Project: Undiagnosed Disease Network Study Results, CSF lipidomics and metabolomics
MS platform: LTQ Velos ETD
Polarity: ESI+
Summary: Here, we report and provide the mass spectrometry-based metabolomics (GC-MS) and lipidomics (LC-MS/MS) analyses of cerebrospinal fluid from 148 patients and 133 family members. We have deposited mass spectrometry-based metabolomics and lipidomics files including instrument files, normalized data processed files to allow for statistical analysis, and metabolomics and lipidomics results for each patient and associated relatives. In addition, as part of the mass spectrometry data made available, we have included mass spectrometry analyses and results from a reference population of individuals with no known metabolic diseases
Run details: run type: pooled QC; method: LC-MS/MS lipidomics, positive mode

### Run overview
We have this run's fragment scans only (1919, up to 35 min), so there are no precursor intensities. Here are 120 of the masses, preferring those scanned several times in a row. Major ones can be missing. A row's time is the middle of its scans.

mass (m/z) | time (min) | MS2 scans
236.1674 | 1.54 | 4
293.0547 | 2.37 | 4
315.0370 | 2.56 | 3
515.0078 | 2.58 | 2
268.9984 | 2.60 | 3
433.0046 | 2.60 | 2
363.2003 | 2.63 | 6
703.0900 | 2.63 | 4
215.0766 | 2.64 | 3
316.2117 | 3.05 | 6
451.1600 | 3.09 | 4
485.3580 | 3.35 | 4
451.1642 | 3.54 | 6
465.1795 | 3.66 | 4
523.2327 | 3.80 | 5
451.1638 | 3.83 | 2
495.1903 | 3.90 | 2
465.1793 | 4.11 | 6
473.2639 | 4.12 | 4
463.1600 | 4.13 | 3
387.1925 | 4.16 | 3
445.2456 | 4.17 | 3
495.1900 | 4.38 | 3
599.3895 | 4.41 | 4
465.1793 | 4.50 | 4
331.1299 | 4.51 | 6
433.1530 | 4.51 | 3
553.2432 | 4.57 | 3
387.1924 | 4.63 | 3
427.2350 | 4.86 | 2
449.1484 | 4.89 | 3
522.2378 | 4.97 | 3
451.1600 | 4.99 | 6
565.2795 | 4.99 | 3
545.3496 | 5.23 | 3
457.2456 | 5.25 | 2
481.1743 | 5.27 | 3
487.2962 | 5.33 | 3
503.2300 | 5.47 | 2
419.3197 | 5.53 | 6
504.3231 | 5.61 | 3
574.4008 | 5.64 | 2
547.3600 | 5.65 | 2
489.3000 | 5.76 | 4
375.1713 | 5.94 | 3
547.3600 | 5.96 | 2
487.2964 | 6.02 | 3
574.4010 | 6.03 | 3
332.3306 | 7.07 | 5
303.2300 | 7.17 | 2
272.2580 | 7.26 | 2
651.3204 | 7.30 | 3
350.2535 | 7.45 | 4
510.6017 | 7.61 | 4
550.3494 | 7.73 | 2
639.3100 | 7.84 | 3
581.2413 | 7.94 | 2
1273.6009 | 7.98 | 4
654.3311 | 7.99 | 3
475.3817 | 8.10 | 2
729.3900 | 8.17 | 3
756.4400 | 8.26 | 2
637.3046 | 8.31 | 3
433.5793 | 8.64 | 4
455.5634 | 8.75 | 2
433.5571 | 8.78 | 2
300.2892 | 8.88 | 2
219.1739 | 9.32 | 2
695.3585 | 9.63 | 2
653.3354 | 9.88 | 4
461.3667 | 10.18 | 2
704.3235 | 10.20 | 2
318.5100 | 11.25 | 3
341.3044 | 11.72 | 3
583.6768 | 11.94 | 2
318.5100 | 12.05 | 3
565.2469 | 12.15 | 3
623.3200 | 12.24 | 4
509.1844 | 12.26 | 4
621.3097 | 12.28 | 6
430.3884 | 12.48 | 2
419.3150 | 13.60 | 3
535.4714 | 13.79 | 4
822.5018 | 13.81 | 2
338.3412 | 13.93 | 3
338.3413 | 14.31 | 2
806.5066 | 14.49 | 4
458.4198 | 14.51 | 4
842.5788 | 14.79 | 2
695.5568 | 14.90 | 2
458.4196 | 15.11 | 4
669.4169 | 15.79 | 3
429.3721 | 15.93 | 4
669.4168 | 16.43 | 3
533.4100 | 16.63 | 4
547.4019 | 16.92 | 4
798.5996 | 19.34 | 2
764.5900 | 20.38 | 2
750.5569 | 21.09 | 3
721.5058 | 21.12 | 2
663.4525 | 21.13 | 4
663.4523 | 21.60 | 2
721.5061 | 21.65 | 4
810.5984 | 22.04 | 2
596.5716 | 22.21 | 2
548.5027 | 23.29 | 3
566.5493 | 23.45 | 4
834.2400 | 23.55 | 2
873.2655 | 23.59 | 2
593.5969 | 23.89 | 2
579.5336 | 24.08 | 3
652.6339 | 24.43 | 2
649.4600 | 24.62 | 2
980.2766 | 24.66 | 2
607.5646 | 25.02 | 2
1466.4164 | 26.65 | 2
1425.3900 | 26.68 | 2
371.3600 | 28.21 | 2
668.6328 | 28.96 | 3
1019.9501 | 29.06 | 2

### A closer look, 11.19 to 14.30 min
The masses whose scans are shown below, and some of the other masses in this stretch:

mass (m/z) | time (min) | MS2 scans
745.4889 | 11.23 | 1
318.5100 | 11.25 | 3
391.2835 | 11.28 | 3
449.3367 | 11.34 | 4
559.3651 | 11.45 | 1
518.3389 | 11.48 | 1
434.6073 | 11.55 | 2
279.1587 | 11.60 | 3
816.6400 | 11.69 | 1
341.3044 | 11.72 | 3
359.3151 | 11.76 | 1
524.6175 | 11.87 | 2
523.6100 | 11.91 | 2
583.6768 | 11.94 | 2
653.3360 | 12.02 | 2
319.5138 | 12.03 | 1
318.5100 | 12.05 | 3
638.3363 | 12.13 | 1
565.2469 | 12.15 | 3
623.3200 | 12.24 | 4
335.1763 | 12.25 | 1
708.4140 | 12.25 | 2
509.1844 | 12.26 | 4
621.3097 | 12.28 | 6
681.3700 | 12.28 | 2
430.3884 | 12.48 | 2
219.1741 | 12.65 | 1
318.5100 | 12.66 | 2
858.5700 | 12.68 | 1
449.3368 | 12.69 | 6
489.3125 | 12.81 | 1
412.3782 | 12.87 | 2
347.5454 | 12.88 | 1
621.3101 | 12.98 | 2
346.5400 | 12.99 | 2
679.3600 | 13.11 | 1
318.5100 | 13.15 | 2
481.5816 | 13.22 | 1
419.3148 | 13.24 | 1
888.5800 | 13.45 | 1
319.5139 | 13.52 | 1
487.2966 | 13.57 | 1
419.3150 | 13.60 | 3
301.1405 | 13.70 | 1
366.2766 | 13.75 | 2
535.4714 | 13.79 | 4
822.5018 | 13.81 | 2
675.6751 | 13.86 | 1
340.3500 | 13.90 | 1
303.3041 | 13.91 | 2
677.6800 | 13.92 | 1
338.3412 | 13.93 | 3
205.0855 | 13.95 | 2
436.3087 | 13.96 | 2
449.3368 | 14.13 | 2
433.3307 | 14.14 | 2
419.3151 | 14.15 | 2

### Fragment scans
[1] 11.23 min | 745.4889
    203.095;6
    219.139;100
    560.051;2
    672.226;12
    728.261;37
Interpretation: Best ion formula, uncertain: C44H65N4O6+. Another ion of the same compound would help confirm this.
Fragment ions: 219.139 C14H19O2+

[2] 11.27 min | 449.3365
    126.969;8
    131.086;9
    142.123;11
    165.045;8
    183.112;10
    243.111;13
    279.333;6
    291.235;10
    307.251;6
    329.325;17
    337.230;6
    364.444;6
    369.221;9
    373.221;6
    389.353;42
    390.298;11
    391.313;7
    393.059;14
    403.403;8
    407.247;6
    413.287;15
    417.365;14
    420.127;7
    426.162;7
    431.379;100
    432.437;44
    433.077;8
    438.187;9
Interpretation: Best ion formula, uncertain: C26H45N2O4+. A better scan would help confirm this.

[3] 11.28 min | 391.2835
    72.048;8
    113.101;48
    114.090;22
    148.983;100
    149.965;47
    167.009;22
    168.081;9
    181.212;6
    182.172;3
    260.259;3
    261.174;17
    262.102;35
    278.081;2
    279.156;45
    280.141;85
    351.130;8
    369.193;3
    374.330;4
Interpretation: Best ion formula, uncertain: C24H39O4+. A better scan would help confirm this. Much of the strong signal is not assigned to this ion.

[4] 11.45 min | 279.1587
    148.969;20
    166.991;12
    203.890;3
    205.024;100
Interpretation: Best ion formula, uncertain: C16H23O4+. Much of the strong signal is not assigned to this ion.

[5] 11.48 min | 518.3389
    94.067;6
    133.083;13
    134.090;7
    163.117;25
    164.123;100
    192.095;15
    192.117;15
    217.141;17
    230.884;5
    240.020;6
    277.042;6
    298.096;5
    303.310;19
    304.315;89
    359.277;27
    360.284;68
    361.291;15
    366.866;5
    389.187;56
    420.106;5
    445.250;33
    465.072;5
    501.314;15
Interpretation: Best ion formula, uncertain: C30H49NO4P+. Another ion of the same compound would help confirm this.

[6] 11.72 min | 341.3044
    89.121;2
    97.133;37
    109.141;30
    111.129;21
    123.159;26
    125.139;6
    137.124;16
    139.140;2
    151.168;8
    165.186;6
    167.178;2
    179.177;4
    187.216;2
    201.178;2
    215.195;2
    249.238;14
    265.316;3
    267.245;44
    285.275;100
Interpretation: Best ion formula, uncertain: C21H41O3+. A better scan would help confirm this. Much of the strong signal is not assigned to this ion.

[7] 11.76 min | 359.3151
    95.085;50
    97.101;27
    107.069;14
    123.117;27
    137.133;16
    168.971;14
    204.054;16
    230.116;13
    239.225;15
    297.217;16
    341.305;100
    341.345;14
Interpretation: Probably MG 18:0, C21H42O4, as [M+H]+.
Fragment ions: 341.305 C21H41O3+ (H2O lost); 137.133 C10H17+; 123.117 C9H15+; 97.101 C7H13+; 95.085 C7H11+

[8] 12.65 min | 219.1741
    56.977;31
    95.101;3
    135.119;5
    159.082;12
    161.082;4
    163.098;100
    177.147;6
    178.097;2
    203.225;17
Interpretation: Best ion formula, uncertain: C15H23O+. A better scan would help confirm this. Much of the strong signal is not assigned to this ion.

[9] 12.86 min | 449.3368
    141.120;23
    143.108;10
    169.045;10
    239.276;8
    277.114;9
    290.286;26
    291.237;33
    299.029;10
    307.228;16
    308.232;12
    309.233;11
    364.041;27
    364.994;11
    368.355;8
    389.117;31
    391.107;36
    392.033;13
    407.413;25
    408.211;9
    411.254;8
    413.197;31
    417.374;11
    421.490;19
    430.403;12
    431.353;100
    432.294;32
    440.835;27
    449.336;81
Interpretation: Best ion formula, uncertain: C26H45N2O4+. A better scan would help confirm this. Much of the strong signal is not assigned to this ion.

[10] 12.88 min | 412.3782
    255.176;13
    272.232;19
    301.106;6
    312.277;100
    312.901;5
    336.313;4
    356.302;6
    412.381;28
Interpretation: Ion formula C25H50NO3+; adduct and structure open. A better scan would help confirm this. Much of the strong signal is not assigned to this ion.

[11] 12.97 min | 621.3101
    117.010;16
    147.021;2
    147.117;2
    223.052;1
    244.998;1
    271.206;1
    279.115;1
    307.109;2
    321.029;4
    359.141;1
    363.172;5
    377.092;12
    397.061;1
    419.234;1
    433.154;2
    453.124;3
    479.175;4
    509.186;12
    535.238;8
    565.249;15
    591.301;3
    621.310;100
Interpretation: Likely formula C33H50O7P2 ([M+H]+, ion C33H51O7P2+). A better scan would help confirm this.
Possible structures for C33H50O7P2 [M+H]+ (probability): CC(C)(C)c1ccc(OP2OCC3(CO2)COP(=O)(Oc2ccc(C(C)(C)C)cc2C(C)(C)C)OC3)c(C(C)(C)C)c1: 0.26; CC(C)(C)c1ccc(OP2(=O)OCC3(CO2)COP(=O)(c2ccc(C(C)(C)C)cc2C(C)(C)C)OC3)c(C(C)(C)C)c1 (in silico): 0.03; other: 0.71
Fragment ions: 621.310 precursor; 591.301 C32H49O6P2+ (CH2O lost); 565.249 C29H43O7P2+ (C4H8 lost); 535.238 C28H41O6P2+ (C5H10O lost); 509.186 C25H35O7P2+; 479.175 C24H33O6P2+; 453.124 C21H27O7P2+; 433.154 C19H31O7P2+; 397.061 C17H19O7P2+; 377.092 C15H23O7P2+; 363.172 C20H28O4P+; 359.141 C20H24O4P+; 321.029 C11H15O7P2+; 307.109 C16H20O4P+; 271.206 C19H27O+; 147.117 C11H15+; 147.021 C5H8O3P+

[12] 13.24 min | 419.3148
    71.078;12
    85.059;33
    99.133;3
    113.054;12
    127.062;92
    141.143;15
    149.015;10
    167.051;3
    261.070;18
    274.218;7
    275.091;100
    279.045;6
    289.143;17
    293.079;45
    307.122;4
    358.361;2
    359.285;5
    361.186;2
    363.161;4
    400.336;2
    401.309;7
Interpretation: Best ion formula, uncertain: C26H43O4+. A better scan would help confirm this. Much of the strong signal is not assigned to this ion.

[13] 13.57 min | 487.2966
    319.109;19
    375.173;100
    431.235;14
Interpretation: [M+H]+ of C29H43O4P; best candidate, uncertain: CC(C)(C)c1cc2c(c(C(C)(C)C)c1)OP(=O)(O)Oc1c(cc(C(C)(C)C)cc1C(C)(C)C)C2. Likely class: Organic phosphoric acids and derivatives.
Possible structures for C29H43O4P [M+H]+ (probability): CC(C)(C)c1cc2c(c(C(C)(C)C)c1)OP(=O)(O)Oc1c(cc(C(C)(C)C)cc1C(C)(C)C)C2: 0.54; CC(C)(C)c1ccc2c(C(C)(C)C)c1Cc1c(C(C)(C)C)ccc(c1C(C)(C)C)OP(=O)(O)O2: 0.04; COP1(=O)Oc2c(cc(C(C)(C)C)cc2C(C)(C)C)-c2cc(C(C)(C)C)cc(C(C)(C)C)c2O1: 0.04; CC(C)(C)c1cc2c(c(C(C)(C)C)c1)Cc1c(cc(C(C)(C)C)cc1C(C)(C)C)OP(=O)(O)O2: 0.04; other: 0.34
Fragment ions: 431.235 C25H36O4P+ (C4H8 lost); 375.173 C21H28O4P+; 319.109 C17H20O4P+

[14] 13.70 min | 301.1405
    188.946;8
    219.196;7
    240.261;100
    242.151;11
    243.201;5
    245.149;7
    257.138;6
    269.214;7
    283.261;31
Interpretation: Ion formula C16H22NaO4+; adduct and structure open. Another ion of the same compound would help confirm this.

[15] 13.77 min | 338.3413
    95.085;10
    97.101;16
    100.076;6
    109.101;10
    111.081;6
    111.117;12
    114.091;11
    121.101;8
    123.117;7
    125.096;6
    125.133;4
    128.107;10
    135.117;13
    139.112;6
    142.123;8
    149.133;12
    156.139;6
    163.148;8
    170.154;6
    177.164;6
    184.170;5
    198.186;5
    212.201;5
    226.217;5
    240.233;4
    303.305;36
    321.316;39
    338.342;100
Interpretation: C22H43NO, seen as [M+H]+: FA 22:1 amide. Class: fatty acid amide.
Fragment ions: 338.342 precursor; 321.316 C22H41O+ (NH3 lost); 303.305 C22H39+ (H2O + NH3 lost); 240.233 C15H30NO+ (C7H14 lost); 226.217 C14H28NO+; 212.201 C13H26NO+; 198.186 C12H24NO+; 184.170 C11H22NO+; 177.164 C13H21+; 170.154 C10H20NO+; 163.148 C12H19+; 156.139 C9H18NO+; 149.133 C11H17+; 142.123 C8H16NO+; 139.112 C9H15O+; 135.117 C10H15+; 128.107 C7H14NO+; 125.133 C9H17+; 123.117 C9H15+; 121.101 C9H13+; 114.091 C6H12NO+; 111.117 C8H15+; 109.101 C8H13+; 97.101 C7H13+

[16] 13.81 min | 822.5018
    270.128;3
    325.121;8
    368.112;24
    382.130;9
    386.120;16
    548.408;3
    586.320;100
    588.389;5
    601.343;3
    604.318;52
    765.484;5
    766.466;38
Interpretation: Likely formula C48H69N3O7 ([M+Na]+, ion C48H69N3NaO7+). A better scan would help confirm this.
Possible structures for C48H69N3O7 [M+Na]+ (probability): CC(C)(C)c1cc(Cn2c(=O)n(Cc3cc(C(C)(C)C)c(O)c(C(C)(C)C)c3)c(=O)n(Cc3cc(C(C)(C)C)c(O)c(C(C)(C)CO)c3)c2=O)cc(C(C)(C)C)c1O (in silico): 0.05; CC(C)(C)c1cc(Cn2c(=O)n(Cc3cc(C(C)(C)C)c(O)c(C(C)(C)C)c3)c(=O)n(C(O)c3cc(C(C)(C)C)c(O)c(C(C)(C)C)c3)c2=O)cc(C(C)(C)C)c1O (in silico): 0.03; CC(C)(C)c1cc(Cn2c(=O)n(Cc3cc(C(C)(C)C)c(O)c(C(C)(C)C)c3)c(=O)n(Cc3cc(C(C)(C)C)c(O)c(C(C)(C)C)c3O)c2=O)cc(C(C)(C)C)c1O (in silico): 0.03; other: 0.89
Fragment ions: 765.484 C48H65N2O6+; 604.318 C38H45NaO5+•; 386.120 C18H21NNaO7+; 325.121 C23H17O2+

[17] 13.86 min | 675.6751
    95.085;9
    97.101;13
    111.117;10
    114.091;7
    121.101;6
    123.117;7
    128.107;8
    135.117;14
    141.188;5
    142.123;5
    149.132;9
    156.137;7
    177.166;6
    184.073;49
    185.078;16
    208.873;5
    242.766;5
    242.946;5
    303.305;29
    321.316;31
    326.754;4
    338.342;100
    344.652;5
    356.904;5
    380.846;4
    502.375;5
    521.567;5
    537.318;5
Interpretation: Appears at about the same time as scan 15, and together they fit one molecule, C22H43NO, as [M+H]+ there and [2M+H]+ here. From this scan alone: Possibly a dimer of the ion at 338.342. Small ions: 149.132 C11H17+, 142.123 C8H16NO+, 135.117 C10H15+, 128.107 C7H14NO+, 121.101 C9H13+, 114.091 C6H12NO+, 111.117 C8H15+, 97.101 C7H13+, 95.085 C7H11+. No formula scored well. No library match.

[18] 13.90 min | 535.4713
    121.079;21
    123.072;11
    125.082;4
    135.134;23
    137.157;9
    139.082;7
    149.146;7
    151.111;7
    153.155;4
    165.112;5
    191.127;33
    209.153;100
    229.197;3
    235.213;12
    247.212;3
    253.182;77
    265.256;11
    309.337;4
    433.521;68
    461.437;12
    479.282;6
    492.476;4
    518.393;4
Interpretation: Ion formula C34H63O4+; adduct and structure open. A better scan would help confirm this.

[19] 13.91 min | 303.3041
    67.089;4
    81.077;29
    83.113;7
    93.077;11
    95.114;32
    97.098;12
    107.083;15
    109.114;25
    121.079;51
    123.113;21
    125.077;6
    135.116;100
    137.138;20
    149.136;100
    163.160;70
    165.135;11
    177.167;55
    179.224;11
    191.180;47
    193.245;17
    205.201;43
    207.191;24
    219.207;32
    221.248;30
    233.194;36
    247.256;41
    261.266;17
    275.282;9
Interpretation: Ion formula C22H39+; adduct and structure open. A better scan would help confirm this. Much of the strong signal is not assigned to this ion.

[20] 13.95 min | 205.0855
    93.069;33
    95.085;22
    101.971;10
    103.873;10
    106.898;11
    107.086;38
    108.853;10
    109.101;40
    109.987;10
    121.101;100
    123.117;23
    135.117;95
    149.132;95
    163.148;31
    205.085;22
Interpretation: Ion formula C12H13O3+; adduct and structure open.

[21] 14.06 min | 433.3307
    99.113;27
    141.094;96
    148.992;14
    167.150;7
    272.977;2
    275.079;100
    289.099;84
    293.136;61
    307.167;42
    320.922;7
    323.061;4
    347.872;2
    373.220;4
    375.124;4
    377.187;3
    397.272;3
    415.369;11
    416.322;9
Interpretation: Best ion formula, uncertain: C27H45O4+. A better scan would help confirm this. Much of the strong signal is not assigned to this ion.

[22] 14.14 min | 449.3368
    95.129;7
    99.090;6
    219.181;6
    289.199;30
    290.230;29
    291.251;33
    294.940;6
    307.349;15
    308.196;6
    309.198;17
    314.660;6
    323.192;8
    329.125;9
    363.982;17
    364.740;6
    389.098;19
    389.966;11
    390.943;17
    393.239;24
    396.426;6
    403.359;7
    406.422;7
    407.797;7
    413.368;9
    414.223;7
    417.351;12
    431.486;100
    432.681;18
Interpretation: Best ion formula, uncertain: C26H45N2O4+. A better scan would help confirm this. Much of the strong signal is not assigned to this ion.

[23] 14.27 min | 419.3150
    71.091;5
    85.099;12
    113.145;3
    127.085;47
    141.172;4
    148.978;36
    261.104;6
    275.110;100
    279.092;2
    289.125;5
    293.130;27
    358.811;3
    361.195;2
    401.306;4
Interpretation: Best ion formula, uncertain: C26H43O4+. A better scan would help confirm this. Much of the strong signal is not assigned to this ion.

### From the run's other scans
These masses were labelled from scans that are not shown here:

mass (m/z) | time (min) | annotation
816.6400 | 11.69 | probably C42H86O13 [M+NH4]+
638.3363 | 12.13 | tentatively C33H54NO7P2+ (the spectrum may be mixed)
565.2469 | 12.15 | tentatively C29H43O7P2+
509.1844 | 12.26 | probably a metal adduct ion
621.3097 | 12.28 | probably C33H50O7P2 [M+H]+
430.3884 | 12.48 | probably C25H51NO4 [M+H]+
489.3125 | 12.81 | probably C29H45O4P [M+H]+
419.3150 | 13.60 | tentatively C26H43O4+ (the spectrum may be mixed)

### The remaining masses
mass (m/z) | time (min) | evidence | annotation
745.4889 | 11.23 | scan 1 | tentatively C44H65N4O6+
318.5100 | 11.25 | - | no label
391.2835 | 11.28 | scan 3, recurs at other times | tentatively C24H39O4+ (the spectrum may be mixed) (perhaps background, or a peak's tail)
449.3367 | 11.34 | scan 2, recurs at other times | tentatively C26H45N2O4+ (perhaps background, or a peak's tail)
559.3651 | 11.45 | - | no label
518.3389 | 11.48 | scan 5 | tentatively C30H49NO4P+
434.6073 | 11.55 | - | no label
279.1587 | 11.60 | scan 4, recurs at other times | tentatively C16H23O4+ (the spectrum may be mixed) (perhaps background, or a peak's tail)
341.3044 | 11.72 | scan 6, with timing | probably [M+H-H2O]+ of the molecule that gives 359.3151 (likely MG 18:0)
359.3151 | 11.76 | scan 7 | likely MG 18:0, C21H42O4 [M+H]+
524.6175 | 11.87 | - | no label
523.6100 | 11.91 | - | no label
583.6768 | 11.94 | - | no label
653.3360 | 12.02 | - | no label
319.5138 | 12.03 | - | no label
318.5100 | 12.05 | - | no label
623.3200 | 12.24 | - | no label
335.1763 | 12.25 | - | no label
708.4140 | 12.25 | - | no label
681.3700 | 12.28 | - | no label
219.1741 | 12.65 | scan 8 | tentatively C15H23O+ (the spectrum may be mixed)
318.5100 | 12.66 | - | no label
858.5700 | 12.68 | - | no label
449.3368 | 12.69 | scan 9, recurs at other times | tentatively C26H45N2O4+ (the spectrum may be mixed) (perhaps background, or a peak's tail)
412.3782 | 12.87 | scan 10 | probably C25H50NO3+ (the spectrum may be mixed)
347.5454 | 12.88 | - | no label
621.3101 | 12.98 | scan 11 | probably C33H50O7P2 [M+H]+
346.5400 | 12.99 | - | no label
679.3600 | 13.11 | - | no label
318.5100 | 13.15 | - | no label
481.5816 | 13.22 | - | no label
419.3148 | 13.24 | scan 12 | tentatively C26H43O4+ (the spectrum may be mixed)
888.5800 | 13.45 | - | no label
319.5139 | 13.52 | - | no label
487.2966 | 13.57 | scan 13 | tentatively CC(C)(C)c1cc2c(c(C(C)(C)C)c1)OP(=O)(O)Oc1c(cc(C(C)(C)C)cc1C(C)(C)C)C2, C29H43O4P [M+H]+, usually a lab contaminant
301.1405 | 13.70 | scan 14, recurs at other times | probably C16H22NaO4+ (perhaps background, or a peak's tail)
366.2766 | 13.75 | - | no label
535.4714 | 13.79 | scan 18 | probably C34H63O4+
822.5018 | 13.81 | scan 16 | probably C48H69N3O7 [M+Na]+
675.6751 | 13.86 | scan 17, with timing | probably [2M+H]+ of the molecule that gives 338.3412 (putatively FA 22:1 amide), usually a lab contaminant
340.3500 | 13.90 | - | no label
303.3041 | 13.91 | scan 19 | probably C22H39+ (the spectrum may be mixed)
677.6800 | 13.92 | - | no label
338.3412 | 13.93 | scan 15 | putatively FA 22:1 amide, C22H43NO [M+H]+, usually a lab contaminant
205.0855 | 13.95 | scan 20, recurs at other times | probably C12H13O3+ (perhaps background, or a peak's tail)
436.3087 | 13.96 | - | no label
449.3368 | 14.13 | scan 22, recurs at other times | tentatively C26H45N2O4+ (the spectrum may be mixed) (perhaps background, or a peak's tail)
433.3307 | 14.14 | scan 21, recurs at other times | tentatively C27H45O4+ (the spectrum may be mixed) (perhaps background, or a peak's tail)
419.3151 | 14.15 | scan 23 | tentatively C26H43O4+ (the spectrum may be mixed)

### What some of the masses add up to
- At 11.76 min, 2 masses probably come from one molecule, likely MG 18:0 (C21H42O4): 359.3151 [M+H]+ and 341.3044 [M+H-H2O]+.
- At 13.93 min, 2 masses probably come from one molecule, putatively FA 22:1 amide (C22H43NO), usually a lab contaminant: 338.3412 [M+H]+ and 675.6751 [2M+H]+.